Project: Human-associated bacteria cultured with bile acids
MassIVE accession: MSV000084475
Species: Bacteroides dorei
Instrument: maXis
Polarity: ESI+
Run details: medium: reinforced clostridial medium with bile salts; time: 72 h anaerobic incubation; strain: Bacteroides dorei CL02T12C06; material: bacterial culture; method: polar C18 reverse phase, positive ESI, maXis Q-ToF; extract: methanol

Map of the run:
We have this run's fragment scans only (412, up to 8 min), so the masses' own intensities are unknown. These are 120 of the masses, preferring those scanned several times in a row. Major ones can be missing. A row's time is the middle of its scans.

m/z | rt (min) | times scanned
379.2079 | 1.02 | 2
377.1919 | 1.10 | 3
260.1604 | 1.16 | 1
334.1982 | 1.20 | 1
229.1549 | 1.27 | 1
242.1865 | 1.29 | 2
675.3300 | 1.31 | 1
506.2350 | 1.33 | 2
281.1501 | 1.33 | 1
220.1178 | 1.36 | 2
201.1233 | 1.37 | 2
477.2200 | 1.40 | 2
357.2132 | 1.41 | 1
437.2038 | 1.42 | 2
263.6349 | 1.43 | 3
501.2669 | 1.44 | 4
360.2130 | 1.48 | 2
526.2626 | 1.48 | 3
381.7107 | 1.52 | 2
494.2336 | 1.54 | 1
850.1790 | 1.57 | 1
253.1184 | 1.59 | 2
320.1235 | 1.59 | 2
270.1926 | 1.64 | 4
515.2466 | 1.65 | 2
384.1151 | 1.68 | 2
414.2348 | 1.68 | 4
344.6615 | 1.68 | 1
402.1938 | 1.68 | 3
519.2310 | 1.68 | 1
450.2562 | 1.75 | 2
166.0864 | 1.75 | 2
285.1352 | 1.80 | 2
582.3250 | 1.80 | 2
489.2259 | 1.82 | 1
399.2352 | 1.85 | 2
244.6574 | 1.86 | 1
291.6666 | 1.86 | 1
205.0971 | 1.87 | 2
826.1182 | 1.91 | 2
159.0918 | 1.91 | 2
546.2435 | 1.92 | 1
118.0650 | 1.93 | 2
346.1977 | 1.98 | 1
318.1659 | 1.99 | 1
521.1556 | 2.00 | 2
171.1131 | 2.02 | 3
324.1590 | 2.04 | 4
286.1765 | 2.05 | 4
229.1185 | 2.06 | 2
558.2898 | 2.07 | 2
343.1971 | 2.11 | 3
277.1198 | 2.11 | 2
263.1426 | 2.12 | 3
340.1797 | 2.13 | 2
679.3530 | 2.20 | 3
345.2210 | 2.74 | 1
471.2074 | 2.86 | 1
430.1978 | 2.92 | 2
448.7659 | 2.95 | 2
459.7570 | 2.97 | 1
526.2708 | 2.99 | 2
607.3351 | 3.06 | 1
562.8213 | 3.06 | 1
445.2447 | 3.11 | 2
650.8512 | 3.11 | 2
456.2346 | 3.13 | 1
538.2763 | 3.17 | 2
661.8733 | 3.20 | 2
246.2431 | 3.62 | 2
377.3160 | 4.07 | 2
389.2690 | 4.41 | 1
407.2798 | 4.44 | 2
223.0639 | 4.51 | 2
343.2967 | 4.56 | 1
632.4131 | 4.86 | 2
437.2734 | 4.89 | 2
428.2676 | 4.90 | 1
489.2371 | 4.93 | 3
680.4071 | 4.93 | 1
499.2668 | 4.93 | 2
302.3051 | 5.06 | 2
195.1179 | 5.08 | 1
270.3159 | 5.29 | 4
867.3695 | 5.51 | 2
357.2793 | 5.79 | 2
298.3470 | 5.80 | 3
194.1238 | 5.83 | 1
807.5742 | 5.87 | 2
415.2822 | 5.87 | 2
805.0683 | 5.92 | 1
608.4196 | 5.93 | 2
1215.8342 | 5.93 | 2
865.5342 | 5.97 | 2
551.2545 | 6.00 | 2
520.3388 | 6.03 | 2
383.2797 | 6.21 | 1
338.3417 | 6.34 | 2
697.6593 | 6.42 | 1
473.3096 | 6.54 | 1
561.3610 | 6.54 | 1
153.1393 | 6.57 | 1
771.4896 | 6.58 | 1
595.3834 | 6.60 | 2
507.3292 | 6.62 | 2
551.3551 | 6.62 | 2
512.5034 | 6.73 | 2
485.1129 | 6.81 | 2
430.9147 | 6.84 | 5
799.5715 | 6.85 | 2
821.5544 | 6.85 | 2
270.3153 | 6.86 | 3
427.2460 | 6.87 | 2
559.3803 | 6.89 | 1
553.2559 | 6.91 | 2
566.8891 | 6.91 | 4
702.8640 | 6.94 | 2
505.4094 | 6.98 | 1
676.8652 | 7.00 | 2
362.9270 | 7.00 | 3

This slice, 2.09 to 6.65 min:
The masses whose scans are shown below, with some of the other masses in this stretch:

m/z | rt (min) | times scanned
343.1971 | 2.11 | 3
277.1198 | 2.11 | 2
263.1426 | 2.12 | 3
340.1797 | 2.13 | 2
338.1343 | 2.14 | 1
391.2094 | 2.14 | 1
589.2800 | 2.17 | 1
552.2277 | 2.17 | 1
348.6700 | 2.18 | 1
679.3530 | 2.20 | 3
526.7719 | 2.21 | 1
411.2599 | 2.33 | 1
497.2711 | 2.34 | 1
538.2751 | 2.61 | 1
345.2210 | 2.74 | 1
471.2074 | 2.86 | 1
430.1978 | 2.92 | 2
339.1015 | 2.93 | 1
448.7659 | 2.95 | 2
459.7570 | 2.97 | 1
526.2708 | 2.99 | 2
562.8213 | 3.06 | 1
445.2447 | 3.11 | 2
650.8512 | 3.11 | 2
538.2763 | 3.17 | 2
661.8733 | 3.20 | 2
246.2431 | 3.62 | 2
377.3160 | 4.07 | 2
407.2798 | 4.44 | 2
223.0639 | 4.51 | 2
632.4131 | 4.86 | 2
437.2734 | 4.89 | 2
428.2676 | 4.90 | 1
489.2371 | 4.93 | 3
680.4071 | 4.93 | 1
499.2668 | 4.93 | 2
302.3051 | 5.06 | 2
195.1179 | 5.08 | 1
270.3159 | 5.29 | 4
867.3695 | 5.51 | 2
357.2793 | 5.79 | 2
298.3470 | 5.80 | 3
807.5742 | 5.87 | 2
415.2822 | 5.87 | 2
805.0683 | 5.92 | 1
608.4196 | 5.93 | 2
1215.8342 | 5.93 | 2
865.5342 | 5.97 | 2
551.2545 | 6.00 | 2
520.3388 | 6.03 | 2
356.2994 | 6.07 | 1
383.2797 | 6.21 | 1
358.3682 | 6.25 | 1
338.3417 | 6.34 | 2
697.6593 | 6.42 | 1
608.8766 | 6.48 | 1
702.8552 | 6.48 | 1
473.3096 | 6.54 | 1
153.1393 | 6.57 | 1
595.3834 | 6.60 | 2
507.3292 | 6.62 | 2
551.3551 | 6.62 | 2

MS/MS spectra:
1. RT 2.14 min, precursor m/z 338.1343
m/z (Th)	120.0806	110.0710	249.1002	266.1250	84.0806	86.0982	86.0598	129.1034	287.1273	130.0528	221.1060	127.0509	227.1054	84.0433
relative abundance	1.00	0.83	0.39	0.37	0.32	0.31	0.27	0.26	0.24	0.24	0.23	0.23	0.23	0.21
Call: Fragments with one fitting formula: 120.0806 C8H10N+, 110.0710 C5H8N3+, 86.0598 C4H8NO+, 84.0806 C5H10N+. Often a marker: 120.0806 (phenylalanine immonium), 110.0710 (histidine immonium), 84.0806 (lysine or pipecolate immonium); isomers are possible. Candidate ion formulas, none certain: C15H20N3O6+ 0.20.

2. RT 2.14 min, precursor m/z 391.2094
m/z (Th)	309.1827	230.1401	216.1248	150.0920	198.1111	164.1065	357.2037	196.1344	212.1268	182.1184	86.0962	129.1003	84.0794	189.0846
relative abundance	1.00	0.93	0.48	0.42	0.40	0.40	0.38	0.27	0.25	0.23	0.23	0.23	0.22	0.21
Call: Tentative composition C17H31N2O8+. A better scan would help confirm this.
Peak formulas, by exact mass:
  309.1827 C16H25N2O4+
  230.1401 C14H18N2O+•
  212.1268 C11H18NO3+
  196.1344 C11H18NO2+
  182.1184 C10H16NO2+
  164.1065 C10H14NO+
  150.0920 C9H12NO+
  86.0962 C5H12N+

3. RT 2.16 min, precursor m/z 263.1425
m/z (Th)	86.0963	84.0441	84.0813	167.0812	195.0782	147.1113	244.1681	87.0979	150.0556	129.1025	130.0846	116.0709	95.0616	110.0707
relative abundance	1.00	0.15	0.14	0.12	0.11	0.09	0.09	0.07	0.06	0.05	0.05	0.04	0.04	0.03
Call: Likely formula C11H22N2O3S ([M+H]+, ion C11H23N2O3S+).
Peak formulas, by exact mass:
  167.0812 C8H11N2O2+
  129.1025 C6H13N2O+
  116.0709 C5H10NO2+
  86.0963 C5H12N+
  84.0813 C5H10N+
  84.0441 C4H6NO+
Possible structures for C11H22N2O3S [M+H]+ (probability):
  Leu-met, CSCCC(NC(=O)C(N)CC(C)C)C(=O)O: 0.17
  H-Ile-Met-OH, CCC(C)C(N)C(=O)NC(CCSC)C(=O)O: 0.06
  something else: 0.77

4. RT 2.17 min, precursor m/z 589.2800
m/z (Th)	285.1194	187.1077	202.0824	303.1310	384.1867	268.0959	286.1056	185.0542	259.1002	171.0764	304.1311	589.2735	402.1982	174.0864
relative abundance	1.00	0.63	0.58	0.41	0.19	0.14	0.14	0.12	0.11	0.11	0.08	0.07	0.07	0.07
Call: Fragments with one fitting formula: 174.0864 C6H12N3O3+, 171.0764 C7H11N2O3+.

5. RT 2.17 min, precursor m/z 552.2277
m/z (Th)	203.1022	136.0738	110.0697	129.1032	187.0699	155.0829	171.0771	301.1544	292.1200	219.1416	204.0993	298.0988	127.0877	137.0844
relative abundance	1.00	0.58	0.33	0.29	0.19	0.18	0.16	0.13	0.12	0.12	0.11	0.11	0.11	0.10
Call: Likely formula C24H33N5O10 ([M+H]+, ion C24H34N5O10+). A better scan would help confirm this.
Peak formulas, by exact mass:
  301.1544 C17H21N2O3+
  292.1200 C16H14N5O+
  203.1022 C8H15N2O4+
  187.0699 C5H9N5O3+•
  171.0771 C7H11N2O3+
  137.0844 C8H11NO+•
  129.1032 C6H13N2O+
Possible structures for C24H33N5O10 [M+H]+ (probability):
  CC(NC(=O)C(N)CC(=O)O)C(=O)NC(Cc1ccc(O)cc1)C(=O)N1CCCC1C(=O)NC(CO)C(=O)O: 0.39
  something else: 0.61

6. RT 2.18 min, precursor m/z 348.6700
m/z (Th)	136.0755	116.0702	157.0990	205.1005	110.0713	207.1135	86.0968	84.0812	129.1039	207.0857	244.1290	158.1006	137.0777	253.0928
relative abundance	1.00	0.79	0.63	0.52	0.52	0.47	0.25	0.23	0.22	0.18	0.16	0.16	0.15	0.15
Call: Fragments with one fitting formula: 116.0702 C5H10NO2+, 86.0968 C5H12N+, 84.0812 C5H10N+. Often a marker: 86.0968 (leucine or isoleucine immonium), 84.0812 (lysine or pipecolate immonium); isomers are possible.

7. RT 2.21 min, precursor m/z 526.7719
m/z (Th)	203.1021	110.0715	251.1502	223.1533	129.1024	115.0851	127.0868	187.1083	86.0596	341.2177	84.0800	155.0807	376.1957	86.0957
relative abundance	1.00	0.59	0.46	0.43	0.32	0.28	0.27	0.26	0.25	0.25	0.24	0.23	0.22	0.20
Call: Fragments with one fitting formula: 129.1024 C6H13N2O+, 127.0868 C6H11N2O+, 86.0957 C5H12N+, 86.0596 C4H8NO+, 84.0800 C5H10N+. Often a marker: 86.0957 (leucine or isoleucine immonium), 84.0800 (lysine or pipecolate immonium); isomers are possible.

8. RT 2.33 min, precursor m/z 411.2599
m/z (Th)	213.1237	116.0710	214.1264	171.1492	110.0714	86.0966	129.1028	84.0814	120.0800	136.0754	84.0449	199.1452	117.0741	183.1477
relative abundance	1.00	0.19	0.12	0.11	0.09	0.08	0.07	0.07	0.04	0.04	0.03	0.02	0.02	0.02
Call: [M+H]+ of C20H34N4O5; probably CC(C)C(N)C(=O)NC(C(=O)N1CCCC1C(=O)N1CCCC1C(=O)O)C(C)C or a near isomer.
Peak formulas, by exact mass:
  213.1237 C10H17N2O3+
  171.1492 C9H19N2O+
  129.1028 C6H13N2O+
  120.0800 C8H10N+
  116.0710 C5H10NO2+
  110.0714 C5H8N3+
  86.0966 C5H12N+
  84.0814 C5H10N+

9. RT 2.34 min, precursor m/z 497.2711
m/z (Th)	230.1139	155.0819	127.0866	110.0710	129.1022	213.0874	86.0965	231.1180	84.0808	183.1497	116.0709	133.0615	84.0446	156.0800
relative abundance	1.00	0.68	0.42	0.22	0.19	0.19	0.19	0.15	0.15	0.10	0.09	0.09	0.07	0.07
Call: Tentative composition C22H37N6O7+.
Peak formulas, by exact mass:
  230.1139 C9H16N3O4+
  183.1497 C10H19N2O+
  156.0800 C11H10N+
  155.0819 C7H11N2O2+
  133.0615 C4H9N2O3+
  129.1022 C6H13N2O+
  127.0866 C6H11N2O+
  116.0709 C5H10NO2+
  110.0710 C5H8N3+
  86.0965 C5H12N+
  84.0808 C5H10N+
  84.0446 C4H6NO+

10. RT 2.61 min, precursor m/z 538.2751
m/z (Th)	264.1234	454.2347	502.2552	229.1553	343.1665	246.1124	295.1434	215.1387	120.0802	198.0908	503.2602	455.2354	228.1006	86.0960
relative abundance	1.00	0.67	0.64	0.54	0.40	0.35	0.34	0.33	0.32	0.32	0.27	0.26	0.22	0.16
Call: Tentative composition C26H40N3O9+.
Peak formulas, by exact mass:
  502.2552 C26H36N3O7+
  454.2347 C25H32N3O5+
  343.1665 C19H23N2O4+
  295.1434 C18H19N2O2+
  264.1234 C14H18NO4+
  246.1124 C14H16NO3+
  229.1553 C11H21N2O3+
  228.1006 C14H14NO2+
  215.1387 C10H19N2O3+
  198.0908 C13H12NO+
  120.0802 C8H10N+
  86.0960 C5H12N+
Possible structures for C26H39N3O9 [M+H]+ (probability):
  CC(C)CC(NC(=O)C1CCCN1C(=O)C(Cc1ccccc1)NCC(=O)C(O)C(O)C(O)CO)C(=O)O (in silico): 0.06
  CCC(C)C(NC(=O)C1CCCN1C(=O)C(Cc1ccccc1)NCC(=O)C(O)C(O)C(O)CO)C(=O)O (in silico): 0.06
  something else: 0.88

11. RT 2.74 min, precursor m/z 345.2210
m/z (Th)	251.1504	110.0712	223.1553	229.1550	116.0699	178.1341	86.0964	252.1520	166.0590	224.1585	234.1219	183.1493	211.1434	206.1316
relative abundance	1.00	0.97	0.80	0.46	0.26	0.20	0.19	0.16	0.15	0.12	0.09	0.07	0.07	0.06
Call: Reads as magnesium adduct ion (MgC13H34N2O5Na+).

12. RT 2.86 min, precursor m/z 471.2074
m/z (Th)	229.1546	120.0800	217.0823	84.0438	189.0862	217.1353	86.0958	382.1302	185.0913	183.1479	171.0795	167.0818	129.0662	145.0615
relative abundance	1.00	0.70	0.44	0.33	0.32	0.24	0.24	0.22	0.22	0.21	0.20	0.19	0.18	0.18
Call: Fragments with one fitting formula: 120.0800 C8H10N+, 86.0958 C5H12N+, 84.0438 C4H6NO+. Often a marker: 120.0800 (phenylalanine immonium), 86.0958 (leucine or isoleucine immonium), 84.0438 (glutamate or glutamine fragment); isomers are possible.

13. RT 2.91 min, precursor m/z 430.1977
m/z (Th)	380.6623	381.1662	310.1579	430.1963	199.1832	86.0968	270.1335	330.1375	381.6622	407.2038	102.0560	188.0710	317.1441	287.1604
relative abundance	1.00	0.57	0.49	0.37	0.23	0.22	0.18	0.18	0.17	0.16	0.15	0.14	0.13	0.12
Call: Fragments with one fitting formula: 86.0968 C5H12N+. Often a marker: 86.0968 (leucine or isoleucine immonium); isomers are possible.

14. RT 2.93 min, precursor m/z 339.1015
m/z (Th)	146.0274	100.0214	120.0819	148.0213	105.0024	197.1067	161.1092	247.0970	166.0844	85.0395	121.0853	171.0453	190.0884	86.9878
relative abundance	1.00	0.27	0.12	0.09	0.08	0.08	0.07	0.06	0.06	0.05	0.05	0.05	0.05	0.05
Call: Likely formula C15H18N2O5S ([M+H]+, ion C15H19N2O5S+). A better scan would help confirm this.
Peak formulas, by exact mass:
  247.0970 C14H15O4+
  197.1067 C13H13N2+
  148.0213 C8H6NS+
  146.0274 C5H8NO2S+
  100.0214 C4H6NS+
  85.0395 C3H5N2O+

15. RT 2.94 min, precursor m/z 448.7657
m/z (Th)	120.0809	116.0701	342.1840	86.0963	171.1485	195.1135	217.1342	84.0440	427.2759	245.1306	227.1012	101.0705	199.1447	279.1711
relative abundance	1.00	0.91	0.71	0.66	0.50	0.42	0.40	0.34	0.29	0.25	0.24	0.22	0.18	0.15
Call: Fragments with one fitting formula: 120.0809 C8H10N+, 116.0701 C5H10NO2+, 101.0705 C4H9N2O+, 86.0963 C5H12N+, 84.0440 C4H6NO+. Often a marker: 120.0809 (phenylalanine immonium), 86.0963 (leucine or isoleucine immonium), 84.0440 (glutamate or glutamine fragment); isomers are possible.

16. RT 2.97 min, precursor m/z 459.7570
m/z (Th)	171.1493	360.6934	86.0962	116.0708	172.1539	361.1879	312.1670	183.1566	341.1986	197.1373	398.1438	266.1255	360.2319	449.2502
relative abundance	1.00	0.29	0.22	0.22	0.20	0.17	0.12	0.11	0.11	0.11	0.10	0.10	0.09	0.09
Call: Fragments with one fitting formula: 116.0708 C5H10NO2+, 86.0962 C5H12N+. Often a marker: 86.0962 (leucine or isoleucine immonium); isomers are possible.

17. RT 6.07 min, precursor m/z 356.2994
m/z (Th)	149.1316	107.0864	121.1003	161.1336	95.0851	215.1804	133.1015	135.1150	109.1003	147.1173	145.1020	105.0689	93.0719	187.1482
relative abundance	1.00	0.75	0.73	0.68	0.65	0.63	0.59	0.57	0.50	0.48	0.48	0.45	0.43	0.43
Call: Fragments with one fitting formula: 149.1316 C11H17+, 147.1173 C11H15+, 145.1020 C11H13+, 133.1015 C10H13+, 121.1003 C9H13+, 109.1003 C8H13+, 107.0864 C8H11+, 95.0851 C7H11+. Candidate ion formulas, none certain: C21H42NOS+ 0.09.

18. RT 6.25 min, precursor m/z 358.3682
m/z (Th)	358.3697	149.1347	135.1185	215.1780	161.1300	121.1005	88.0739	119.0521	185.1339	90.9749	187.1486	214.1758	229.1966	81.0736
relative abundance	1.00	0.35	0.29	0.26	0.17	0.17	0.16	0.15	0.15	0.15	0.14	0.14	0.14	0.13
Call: Tentative composition C22H48NO2+. Some main peaks are unassigned, so the spectrum may be mixed.

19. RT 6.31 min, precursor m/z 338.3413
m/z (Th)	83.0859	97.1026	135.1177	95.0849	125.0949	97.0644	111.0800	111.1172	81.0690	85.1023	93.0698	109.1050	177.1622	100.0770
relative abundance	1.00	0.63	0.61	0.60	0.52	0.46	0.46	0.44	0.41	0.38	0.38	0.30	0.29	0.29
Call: Likely formula C22H43NO ([M+H]+, ion C22H44NO+). Likely class: Fatty Acyls.
Peak formulas, by exact mass:
  135.1177 C10H15+
  111.1172 C8H15+
  111.0800 C7H11O+
  97.0644 C6H9O+
  95.0849 C7H11+
  93.0698 C7H9+
  83.0859 C6H11+
  81.0690 C6H9+

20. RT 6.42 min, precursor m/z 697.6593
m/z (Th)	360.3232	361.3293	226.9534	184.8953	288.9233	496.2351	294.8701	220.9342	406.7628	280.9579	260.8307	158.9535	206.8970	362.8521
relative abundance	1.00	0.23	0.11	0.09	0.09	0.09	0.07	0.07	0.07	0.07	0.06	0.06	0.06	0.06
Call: Appears at about the same time as scan 19, and together they fit one molecule, C22H43NO, as [M+H]+ there and [2M+Na]+ here. So this ion is probably C44H86N2NaO2+.
Peak formulas, by exact mass:
  360.3232 C22H43NNaO+

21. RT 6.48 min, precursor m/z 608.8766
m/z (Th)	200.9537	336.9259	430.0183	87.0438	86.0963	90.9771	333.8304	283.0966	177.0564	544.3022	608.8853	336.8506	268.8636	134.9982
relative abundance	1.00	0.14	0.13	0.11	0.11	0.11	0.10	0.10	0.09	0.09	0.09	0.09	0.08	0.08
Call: Reads as inorganic or metal-containing ion. A better scan would help confirm this.

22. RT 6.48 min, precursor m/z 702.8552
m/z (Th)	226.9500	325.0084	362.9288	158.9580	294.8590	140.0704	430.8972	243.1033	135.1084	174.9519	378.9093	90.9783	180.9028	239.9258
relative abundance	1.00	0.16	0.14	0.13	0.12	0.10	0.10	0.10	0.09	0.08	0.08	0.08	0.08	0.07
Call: Reads as salt cluster ion (C7H14O21P2Na9+). A better scan would help confirm this.

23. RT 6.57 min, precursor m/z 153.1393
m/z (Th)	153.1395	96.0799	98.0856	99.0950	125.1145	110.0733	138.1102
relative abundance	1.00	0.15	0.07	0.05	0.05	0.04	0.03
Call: Ion formula C9H17N2+; adduct and structure open. A better scan would help confirm this.

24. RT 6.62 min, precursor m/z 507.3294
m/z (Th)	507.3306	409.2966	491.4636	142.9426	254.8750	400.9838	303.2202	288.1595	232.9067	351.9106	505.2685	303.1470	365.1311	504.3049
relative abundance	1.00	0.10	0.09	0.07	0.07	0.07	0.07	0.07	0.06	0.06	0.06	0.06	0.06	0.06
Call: Tentative composition C29H47O7+. A better scan would help confirm this.

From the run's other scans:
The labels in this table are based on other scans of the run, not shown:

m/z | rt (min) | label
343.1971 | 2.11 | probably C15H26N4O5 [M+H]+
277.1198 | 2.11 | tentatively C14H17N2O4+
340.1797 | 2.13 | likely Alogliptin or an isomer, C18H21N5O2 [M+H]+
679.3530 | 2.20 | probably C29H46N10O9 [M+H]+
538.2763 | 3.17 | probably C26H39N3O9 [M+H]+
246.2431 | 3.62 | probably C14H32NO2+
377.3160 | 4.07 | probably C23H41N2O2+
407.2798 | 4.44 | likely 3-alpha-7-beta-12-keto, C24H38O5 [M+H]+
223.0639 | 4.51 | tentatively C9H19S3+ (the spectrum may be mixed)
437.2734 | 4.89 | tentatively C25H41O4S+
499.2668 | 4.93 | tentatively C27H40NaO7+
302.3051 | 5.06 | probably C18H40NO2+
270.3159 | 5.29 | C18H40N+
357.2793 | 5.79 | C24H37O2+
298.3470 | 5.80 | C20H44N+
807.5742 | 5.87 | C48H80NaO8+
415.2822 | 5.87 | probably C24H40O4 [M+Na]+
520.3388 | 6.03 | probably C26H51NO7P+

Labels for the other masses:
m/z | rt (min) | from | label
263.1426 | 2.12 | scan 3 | probably C11H22N2O3S [M+H]+
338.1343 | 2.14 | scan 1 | unlabelled
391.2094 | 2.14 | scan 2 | tentatively C17H31N2O8+
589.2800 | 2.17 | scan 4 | unlabelled
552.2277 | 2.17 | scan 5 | probably C24H33N5O10 [M+H]+
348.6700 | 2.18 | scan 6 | unlabelled
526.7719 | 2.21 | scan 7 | unlabelled
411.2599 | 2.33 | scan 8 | likely CC(C)C(N)C(=O)NC(C(=O)N1CCCC1C(=O)N1CCCC1C(=O)O)C(C)C or an isomer, C20H34N4O5 [M+H]+
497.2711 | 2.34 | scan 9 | tentatively C22H37N6O7+
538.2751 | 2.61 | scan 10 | tentatively C26H40N3O9+
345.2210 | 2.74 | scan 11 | probably a magnesium adduct ion
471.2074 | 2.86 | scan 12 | unlabelled
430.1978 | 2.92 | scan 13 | unlabelled
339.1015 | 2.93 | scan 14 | probably C15H18N2O5S [M+H]+
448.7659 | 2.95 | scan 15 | unlabelled
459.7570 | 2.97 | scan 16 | unlabelled
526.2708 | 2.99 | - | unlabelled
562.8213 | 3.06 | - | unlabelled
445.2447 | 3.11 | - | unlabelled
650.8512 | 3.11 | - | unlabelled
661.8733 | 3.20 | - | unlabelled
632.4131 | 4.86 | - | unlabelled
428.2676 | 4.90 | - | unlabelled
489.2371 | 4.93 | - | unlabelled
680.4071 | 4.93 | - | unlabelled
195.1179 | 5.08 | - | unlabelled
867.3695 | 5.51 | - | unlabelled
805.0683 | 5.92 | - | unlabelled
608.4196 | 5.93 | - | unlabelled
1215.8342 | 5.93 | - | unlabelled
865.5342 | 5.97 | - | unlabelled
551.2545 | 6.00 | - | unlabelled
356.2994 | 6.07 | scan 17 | unlabelled
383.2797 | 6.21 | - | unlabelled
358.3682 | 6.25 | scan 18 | tentatively C22H48NO2+ (the spectrum may be mixed)
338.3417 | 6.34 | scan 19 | probably C22H43NO [M+H]+
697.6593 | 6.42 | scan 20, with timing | probably [2M+Na]+ of the molecule that gives 338.3417 (C22H43NO)
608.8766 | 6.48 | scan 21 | probably an inorganic or metal-containing ion
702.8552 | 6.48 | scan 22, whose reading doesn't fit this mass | unlabelled
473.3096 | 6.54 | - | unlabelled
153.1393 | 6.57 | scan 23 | probably C9H17N2+
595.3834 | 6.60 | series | probably an ethoxylated polymer, one of a series with steps of C2H4O
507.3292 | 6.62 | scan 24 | tentatively C29H47O7+, in a PEG-type series, so probably a contaminant
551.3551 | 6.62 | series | probably an ethoxylated polymer, one of a series with steps of C2H4O

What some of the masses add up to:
- At 6.34 min, 2 masses probably come from one molecule, C22H43NO: 338.3417 [M+H]+ and 697.6593 [2M+Na]+.